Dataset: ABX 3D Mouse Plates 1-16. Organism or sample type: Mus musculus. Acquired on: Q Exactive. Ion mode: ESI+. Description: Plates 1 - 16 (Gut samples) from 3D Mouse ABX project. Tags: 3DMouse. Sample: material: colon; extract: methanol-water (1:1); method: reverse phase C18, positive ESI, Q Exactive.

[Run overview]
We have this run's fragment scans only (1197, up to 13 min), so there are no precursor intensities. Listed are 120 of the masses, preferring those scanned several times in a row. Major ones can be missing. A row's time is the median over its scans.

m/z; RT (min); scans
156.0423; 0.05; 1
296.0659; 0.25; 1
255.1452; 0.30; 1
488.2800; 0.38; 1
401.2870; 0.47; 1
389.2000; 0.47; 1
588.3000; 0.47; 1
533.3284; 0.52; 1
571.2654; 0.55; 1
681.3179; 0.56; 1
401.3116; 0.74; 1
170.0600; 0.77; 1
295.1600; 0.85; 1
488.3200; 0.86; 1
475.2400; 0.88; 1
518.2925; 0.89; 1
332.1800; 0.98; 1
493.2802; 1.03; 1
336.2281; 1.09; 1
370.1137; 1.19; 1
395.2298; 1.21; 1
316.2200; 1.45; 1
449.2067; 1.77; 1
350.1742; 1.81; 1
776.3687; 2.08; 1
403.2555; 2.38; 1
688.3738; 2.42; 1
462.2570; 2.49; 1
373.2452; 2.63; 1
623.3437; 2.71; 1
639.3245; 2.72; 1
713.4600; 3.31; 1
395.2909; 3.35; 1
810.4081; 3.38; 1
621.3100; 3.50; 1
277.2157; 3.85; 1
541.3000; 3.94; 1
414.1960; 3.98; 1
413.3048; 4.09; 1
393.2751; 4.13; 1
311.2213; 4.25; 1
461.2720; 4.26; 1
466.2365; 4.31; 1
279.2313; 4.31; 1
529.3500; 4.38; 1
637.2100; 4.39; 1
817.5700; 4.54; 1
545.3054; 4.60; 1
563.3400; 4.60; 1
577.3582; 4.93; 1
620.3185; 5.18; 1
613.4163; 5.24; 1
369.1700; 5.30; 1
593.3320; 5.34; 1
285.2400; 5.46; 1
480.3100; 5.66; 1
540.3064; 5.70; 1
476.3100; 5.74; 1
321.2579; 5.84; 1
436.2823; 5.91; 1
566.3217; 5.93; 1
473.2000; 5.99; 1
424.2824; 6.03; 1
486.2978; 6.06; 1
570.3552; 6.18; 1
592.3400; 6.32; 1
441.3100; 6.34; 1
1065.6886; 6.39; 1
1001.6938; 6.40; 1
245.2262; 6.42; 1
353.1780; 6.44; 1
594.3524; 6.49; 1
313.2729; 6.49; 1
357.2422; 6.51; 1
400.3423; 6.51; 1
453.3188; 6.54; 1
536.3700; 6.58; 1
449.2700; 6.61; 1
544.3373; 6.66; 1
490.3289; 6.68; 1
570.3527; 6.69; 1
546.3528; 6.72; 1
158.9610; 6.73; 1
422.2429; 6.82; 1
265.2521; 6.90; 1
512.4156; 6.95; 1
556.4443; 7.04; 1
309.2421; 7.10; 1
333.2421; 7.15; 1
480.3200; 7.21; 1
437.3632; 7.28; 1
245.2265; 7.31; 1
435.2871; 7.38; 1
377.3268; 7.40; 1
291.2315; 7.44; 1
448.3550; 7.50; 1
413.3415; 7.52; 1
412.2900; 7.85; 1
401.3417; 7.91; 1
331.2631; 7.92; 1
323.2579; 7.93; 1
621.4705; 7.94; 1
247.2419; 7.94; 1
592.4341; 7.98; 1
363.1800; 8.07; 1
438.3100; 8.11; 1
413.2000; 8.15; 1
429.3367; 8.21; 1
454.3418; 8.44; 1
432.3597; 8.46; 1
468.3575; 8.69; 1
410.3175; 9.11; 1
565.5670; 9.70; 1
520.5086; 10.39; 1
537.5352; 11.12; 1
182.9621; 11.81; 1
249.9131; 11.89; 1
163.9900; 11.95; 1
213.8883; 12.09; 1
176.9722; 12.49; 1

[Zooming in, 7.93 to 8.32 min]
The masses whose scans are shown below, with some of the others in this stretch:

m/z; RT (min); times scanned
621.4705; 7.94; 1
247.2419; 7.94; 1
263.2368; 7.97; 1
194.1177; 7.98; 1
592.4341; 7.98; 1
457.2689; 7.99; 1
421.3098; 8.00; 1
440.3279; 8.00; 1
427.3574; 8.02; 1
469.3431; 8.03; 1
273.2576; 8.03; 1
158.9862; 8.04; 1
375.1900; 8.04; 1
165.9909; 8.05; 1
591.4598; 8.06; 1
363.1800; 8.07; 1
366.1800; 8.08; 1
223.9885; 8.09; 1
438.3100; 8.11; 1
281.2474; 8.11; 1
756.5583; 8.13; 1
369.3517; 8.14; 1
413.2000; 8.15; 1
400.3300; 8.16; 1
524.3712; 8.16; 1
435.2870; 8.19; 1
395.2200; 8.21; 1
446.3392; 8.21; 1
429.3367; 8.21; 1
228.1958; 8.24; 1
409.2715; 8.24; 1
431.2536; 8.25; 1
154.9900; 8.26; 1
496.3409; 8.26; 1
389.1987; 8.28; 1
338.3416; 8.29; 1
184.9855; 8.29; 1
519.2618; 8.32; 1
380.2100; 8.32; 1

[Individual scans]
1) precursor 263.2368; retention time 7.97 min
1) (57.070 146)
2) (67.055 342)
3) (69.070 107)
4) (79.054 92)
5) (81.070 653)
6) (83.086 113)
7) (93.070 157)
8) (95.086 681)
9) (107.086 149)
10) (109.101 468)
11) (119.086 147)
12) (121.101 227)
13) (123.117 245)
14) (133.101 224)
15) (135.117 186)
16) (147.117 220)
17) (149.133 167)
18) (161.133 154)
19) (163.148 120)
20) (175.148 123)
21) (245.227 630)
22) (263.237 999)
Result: Ion formula C18H31O+; adduct and structure open.
Peaks:
  57.070 C4H9+
  67.055 C5H7+
  69.070 C5H9+
  79.054 C6H7+
  81.070 C6H9+
  83.086 C6H11+
  93.070 C7H9+
  95.086 C7H11+
  107.086 C8H11+
  109.101 C8H13+
  119.086 C9H11+
  121.101 C9H13+
  123.117 C9H15+
  133.101 C10H13+
  135.117 C10H15+
  147.117 C11H15+
  149.133 C11H17+
  161.133 C12H17+
  163.148 C12H19+
  175.148 C13H19+
  245.227 C18H29+
  263.237 C18H31O+ precursor

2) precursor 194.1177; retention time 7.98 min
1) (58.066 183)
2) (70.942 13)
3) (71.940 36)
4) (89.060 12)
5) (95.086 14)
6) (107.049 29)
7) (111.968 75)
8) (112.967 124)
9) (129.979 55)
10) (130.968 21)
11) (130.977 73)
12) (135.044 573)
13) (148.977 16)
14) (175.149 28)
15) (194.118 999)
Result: Likely formula C11H16NO2 ([M]+, ion C11H16NO2+).
Candidates for C11H16NO2 [M]+, with the chance of each:
  (4-carboxyphenyl)methyl-trimethylazanium, C[N+](C)(C)Cc1ccc(C(=O)O)cc1: 51%
  not listed: 49%
Peaks:
  58.066 C3H8N+
  107.049 C7H7O+
  135.044 C8H7O2+
  194.118 C11H16NO2+ precursor

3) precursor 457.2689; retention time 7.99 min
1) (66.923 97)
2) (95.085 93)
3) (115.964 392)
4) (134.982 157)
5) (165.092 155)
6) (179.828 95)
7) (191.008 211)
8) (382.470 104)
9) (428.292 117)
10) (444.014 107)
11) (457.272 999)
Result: Likely formula C22H43O6P ([M+Na]+, ion C22H43NaO6P+). A better scan would help confirm this.
Peaks:
  95.085 C7H11+
  134.982 CH5NaO4P+
  165.092 C10H13O2+
  191.008 C4H9NaO5P+
  457.272 C22H43NaO6P+ precursor

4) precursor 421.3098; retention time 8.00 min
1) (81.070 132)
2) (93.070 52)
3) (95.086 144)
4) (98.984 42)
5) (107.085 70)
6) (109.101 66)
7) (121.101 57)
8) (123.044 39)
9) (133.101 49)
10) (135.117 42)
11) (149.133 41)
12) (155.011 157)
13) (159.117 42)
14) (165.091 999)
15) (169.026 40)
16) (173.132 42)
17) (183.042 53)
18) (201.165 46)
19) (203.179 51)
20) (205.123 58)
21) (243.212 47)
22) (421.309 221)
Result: Tentative composition C29H41O2+. A better scan would help confirm this.
Candidates, with the chance of each:
  CC(C)=CCCC(C)=CC=CC(C)=CC=CC1(C)CCc2c(C)c(O)c(C)c(C)c2O1 as [M+H]+: 12%
  COc1cc(C)c(OC)c(CC=C(C)CC(O)C=C(C)CCC=C(C)C(O)CC=C(C)C)c1 as [M+H-2H2O]+ (in silico): 3%
  not listed: 85%
Peaks:
  81.070 C6H9+
  93.070 C7H9+
  95.086 C7H11+
  107.085 C8H11+
  109.101 C8H13+
  121.101 C9H13+
  133.101 C10H13+
  135.117 C10H15+
  149.133 C11H17+
  159.117 C12H15+
  165.091 C10H13O2+
  173.132 C13H17+
  201.165 C15H21+
  203.179 C15H23+
  205.123 C13H17O2+
  243.212 C18H27+
  421.309 C29H41O2+ precursor

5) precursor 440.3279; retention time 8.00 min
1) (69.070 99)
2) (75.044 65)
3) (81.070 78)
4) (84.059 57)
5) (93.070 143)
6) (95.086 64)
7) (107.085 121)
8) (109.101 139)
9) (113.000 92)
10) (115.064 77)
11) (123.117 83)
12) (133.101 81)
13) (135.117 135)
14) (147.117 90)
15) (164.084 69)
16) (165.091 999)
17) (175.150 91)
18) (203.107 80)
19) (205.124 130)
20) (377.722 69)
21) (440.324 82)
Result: Low-mass fragments fit 147.117 C11H15+, 135.117 C10H15+, 133.101 C10H13+, 123.117 C9H15+, 109.101 C8H13+, 107.085 C8H11+, 95.086 C7H11+, 93.070 C7H9+, 81.070 C6H9+, 75.044 C3H7O2+, 69.070 C5H9+. No formula scored well. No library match.

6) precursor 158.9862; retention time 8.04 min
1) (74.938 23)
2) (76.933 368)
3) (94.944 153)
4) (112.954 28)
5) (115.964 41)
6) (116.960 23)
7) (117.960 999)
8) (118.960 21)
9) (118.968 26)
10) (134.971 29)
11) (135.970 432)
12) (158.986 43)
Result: Likely inorganic or metal-containing ion.

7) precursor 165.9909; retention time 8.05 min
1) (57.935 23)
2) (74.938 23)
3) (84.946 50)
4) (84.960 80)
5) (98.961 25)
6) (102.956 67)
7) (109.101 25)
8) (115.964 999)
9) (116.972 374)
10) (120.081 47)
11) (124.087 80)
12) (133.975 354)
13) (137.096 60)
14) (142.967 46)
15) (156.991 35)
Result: Likely inorganic or metal-containing ion.

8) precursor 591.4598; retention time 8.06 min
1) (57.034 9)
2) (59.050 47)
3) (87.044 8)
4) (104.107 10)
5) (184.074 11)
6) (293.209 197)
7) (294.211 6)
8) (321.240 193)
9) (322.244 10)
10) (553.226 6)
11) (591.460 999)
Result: Tentative composition C34H64NaO6+. A better scan would help confirm this.
Candidates for C34H64O6 [M+Na]+, with the chance of each:
  4,7-di(nonanoyloxy)heptyl nonanoate, CCCCCCCCC(=O)OCCCC(CCCOC(=O)CCCCCCCC)OC(=O)CCCCCCCC: 10%
  not listed: 90%
Peaks:
  57.034 C3H5O+
  59.050 C3H7O+
  87.044 C4H7O2+
  293.209 C16H30NaO3+
  321.240 C18H34NaO3+
  591.460 C34H64NaO6+ precursor

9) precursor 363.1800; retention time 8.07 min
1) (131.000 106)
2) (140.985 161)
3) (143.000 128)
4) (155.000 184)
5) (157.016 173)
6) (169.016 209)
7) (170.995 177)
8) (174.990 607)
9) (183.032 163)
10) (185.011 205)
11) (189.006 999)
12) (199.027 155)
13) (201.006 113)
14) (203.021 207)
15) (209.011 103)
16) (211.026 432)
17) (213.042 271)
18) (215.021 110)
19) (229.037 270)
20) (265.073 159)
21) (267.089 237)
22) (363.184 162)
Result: Likely metal adduct ion.

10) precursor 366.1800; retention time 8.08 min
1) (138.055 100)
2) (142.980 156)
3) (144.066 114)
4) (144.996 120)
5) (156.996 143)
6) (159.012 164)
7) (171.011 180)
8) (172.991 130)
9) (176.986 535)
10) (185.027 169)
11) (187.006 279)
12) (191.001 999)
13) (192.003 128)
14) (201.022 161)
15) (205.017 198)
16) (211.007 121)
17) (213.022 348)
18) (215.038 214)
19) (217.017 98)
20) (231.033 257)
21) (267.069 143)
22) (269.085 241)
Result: Probably not a sample metabolite as such: calcium adduct ion, CaC14H32NO7+.

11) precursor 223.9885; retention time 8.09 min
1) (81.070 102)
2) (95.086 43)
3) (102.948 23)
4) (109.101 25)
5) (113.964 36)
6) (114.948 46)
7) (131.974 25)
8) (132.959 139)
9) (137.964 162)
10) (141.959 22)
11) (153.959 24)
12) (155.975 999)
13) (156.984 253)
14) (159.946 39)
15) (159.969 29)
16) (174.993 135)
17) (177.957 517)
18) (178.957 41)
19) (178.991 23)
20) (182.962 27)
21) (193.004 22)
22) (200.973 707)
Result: Likely inorganic or metal-containing ion.

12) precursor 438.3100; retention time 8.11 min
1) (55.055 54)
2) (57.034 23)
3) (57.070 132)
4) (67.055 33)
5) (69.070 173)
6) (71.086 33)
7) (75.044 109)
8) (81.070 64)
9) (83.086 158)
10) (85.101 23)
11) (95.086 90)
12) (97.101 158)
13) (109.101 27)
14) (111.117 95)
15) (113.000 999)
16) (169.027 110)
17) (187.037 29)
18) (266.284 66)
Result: Low-mass fragments fit 111.117 C8H15+, 97.101 C7H13+, 95.086 C7H11+, 83.086 C6H11+, 81.070 C6H9+, 75.044 C3H7O2+, 69.070 C5H9+, 57.070 C4H9+, 55.055 C4H7+. No formula scored well. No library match.

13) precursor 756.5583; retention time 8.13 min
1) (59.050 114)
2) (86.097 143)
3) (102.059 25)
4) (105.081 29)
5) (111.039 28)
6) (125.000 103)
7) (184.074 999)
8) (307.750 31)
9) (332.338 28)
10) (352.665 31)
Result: Low-mass fragments fit 86.097 C5H12N+, 59.050 C3H7O+. No formula scored well. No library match.

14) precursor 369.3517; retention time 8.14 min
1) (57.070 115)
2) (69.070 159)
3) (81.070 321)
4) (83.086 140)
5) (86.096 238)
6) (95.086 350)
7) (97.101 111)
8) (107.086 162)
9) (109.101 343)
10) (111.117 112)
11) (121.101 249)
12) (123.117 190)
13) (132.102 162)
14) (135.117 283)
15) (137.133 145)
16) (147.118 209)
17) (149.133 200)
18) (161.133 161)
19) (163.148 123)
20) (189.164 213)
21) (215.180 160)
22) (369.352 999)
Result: Low-mass fragments fit 163.148 C12H19+, 161.133 C12H17+, 149.133 C11H17+, 147.118 C11H15+, 137.133 C10H17+, 135.117 C10H15+, 132.102 C6H14NO2+, 123.117 C9H15+, 121.101 C9H13+, 111.117 C8H15+, 109.101 C8H13+, 107.086 C8H11+, 97.101 C7H13+, 95.086 C7H11+, 86.096 C5H12N+, 83.086 C6H11+, 81.070 C6H9+, 69.070 C5H9+, 57.070 C4H9+. Often a marker: 86.096 (leucine or isoleucine immonium); isomers are possible. No formula scored well. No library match.

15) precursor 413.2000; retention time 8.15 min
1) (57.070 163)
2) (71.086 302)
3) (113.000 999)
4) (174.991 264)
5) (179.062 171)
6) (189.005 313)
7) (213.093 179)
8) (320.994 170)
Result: Low-mass fragments fit 71.086 C5H11+, 57.070 C4H9+. No formula scored well. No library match.

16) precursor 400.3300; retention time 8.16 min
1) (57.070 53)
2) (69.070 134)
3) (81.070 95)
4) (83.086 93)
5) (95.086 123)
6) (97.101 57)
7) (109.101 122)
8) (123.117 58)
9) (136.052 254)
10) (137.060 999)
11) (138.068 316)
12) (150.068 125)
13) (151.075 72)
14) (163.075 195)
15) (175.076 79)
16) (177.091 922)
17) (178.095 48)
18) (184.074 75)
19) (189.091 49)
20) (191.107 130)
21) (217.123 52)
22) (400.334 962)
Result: Low-mass fragments fit 123.117 C9H15+, 109.101 C8H13+, 97.101 C7H13+, 95.086 C7H11+, 83.086 C6H11+, 81.070 C6H9+, 69.070 C5H9+, 57.070 C4H9+. No formula scored well. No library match.

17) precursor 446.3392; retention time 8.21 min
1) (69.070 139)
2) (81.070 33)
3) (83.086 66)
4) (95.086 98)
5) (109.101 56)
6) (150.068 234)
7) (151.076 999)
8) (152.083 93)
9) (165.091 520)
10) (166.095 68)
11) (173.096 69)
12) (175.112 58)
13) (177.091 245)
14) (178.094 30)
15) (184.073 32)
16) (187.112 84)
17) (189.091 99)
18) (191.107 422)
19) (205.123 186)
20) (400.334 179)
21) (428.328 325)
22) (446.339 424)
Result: Precursor loses CH2O2 to 400.334. Formula candidates: C24H49NO4P+ 0.55; C26H44N3O3+ 0.41. If right, neutral C24H48NO4P, [M+H]+. Under C24H49NO4P+: assigned ions: 428.328 C24H47NO3P+, 187.112 C13H15O+, 175.112 C12H15O+, 173.096 C12H13O+, 109.101 C8H13+, 95.086 C7H11+, 83.086 C6H11+, 69.070 C5H9+. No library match.

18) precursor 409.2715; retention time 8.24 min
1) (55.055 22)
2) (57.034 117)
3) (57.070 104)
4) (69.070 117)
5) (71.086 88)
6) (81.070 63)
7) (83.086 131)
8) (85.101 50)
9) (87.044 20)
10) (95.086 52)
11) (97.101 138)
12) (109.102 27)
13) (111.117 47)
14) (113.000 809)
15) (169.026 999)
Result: Likely formula C20H41O6P ([M+H]+, ion C20H42O6P+).
Candidates for C20H41O6P [M+H]+, with the chance of each:
  CCCCCCCCCCCCCCCC1OCC(COP(=O)(O)OC)O1 (in silico): 19%
  not listed: 81%
Peaks:
  57.034 C3H5O+
  57.070 C4H9+
  69.070 C5H9+
  71.086 C5H11+
  81.070 C6H9+
  83.086 C6H11+
  85.101 C6H13+
  95.086 C7H11+
  97.101 C7H13+
  111.117 C8H15+
  113.000 CH6O4P+
  169.026 C4H10O5P+

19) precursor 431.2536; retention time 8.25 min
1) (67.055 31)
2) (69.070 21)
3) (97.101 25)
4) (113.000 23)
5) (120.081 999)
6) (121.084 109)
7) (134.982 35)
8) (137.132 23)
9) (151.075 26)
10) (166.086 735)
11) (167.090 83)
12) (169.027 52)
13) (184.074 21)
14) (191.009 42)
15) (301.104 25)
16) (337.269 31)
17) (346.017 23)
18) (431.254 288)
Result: Comes out with scan 18, and the two masses fit one molecule, C20H41O6P, as [M+H]+ there and [M+Na]+ here. Going by this scan only: Tentative composition C24H35N2O5+. A better scan would help confirm this.
Peaks:
  120.081 C8H10N+
  166.086 C9H12NO2+
  431.254 C24H35N2O5+ precursor

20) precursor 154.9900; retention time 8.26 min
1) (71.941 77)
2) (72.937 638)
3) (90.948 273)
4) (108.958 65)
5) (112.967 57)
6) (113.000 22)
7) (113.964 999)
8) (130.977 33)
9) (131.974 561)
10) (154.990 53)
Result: Likely inorganic or metal-containing ion.

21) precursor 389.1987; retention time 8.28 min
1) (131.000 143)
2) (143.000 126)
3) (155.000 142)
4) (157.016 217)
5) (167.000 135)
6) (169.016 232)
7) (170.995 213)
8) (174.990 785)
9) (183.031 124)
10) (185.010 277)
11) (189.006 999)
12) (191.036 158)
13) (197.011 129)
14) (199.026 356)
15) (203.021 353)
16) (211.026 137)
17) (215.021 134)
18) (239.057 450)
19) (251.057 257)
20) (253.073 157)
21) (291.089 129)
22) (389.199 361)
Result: Likely metal adduct ion.

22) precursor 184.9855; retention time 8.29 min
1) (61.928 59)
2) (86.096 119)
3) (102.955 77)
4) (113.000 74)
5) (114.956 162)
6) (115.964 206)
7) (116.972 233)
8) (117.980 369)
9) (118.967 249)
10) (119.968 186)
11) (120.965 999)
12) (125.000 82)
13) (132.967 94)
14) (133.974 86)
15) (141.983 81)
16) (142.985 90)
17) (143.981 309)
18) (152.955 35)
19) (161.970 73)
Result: Likely inorganic or metal-containing ion.

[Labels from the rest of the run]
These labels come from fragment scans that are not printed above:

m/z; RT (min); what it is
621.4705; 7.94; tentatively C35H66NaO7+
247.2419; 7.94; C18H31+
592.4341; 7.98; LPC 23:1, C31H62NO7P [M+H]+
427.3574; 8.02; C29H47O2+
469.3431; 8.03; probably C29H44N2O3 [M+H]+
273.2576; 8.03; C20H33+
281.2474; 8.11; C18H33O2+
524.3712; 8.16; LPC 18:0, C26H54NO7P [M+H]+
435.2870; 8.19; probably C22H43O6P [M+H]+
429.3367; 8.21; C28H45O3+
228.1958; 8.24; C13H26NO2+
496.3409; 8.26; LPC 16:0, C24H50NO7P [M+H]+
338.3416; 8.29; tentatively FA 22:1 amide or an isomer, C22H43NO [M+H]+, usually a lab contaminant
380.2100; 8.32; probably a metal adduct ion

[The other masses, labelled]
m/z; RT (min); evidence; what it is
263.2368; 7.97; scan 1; C18H31O+
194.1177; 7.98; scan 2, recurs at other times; probably C11H16NO2 [M]+ (perhaps background, or a peak's tail)
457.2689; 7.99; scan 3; probably C22H43O6P [M+Na]+
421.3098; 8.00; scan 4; tentatively C29H41O2+
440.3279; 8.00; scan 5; unknown
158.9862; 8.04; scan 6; probably an inorganic or metal-containing ion
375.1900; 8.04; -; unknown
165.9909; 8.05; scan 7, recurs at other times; probably an inorganic or metal-containing ion (perhaps background, or a peak's tail)
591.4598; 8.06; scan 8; tentatively C34H64NaO6+
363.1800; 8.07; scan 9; probably a metal adduct ion
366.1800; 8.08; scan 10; probably a calcium adduct ion
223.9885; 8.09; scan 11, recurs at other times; probably an inorganic or metal-containing ion (perhaps background, or a peak's tail)
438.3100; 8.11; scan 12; unknown
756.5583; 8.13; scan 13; unknown
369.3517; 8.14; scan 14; unknown
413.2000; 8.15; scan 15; unknown
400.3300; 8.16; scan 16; unknown
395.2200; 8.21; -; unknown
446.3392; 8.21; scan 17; unknown
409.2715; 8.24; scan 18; probably C20H41O6P [M+H]+
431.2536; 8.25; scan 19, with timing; tentatively C24H35N2O5+, though it may just be [M+Na]+ of the molecule that gives 409.2715 (C20H41O6P)
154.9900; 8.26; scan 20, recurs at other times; probably an inorganic or metal-containing ion (perhaps background, or a peak's tail)
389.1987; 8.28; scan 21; probably a metal adduct ion
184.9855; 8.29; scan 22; probably an inorganic or metal-containing ion
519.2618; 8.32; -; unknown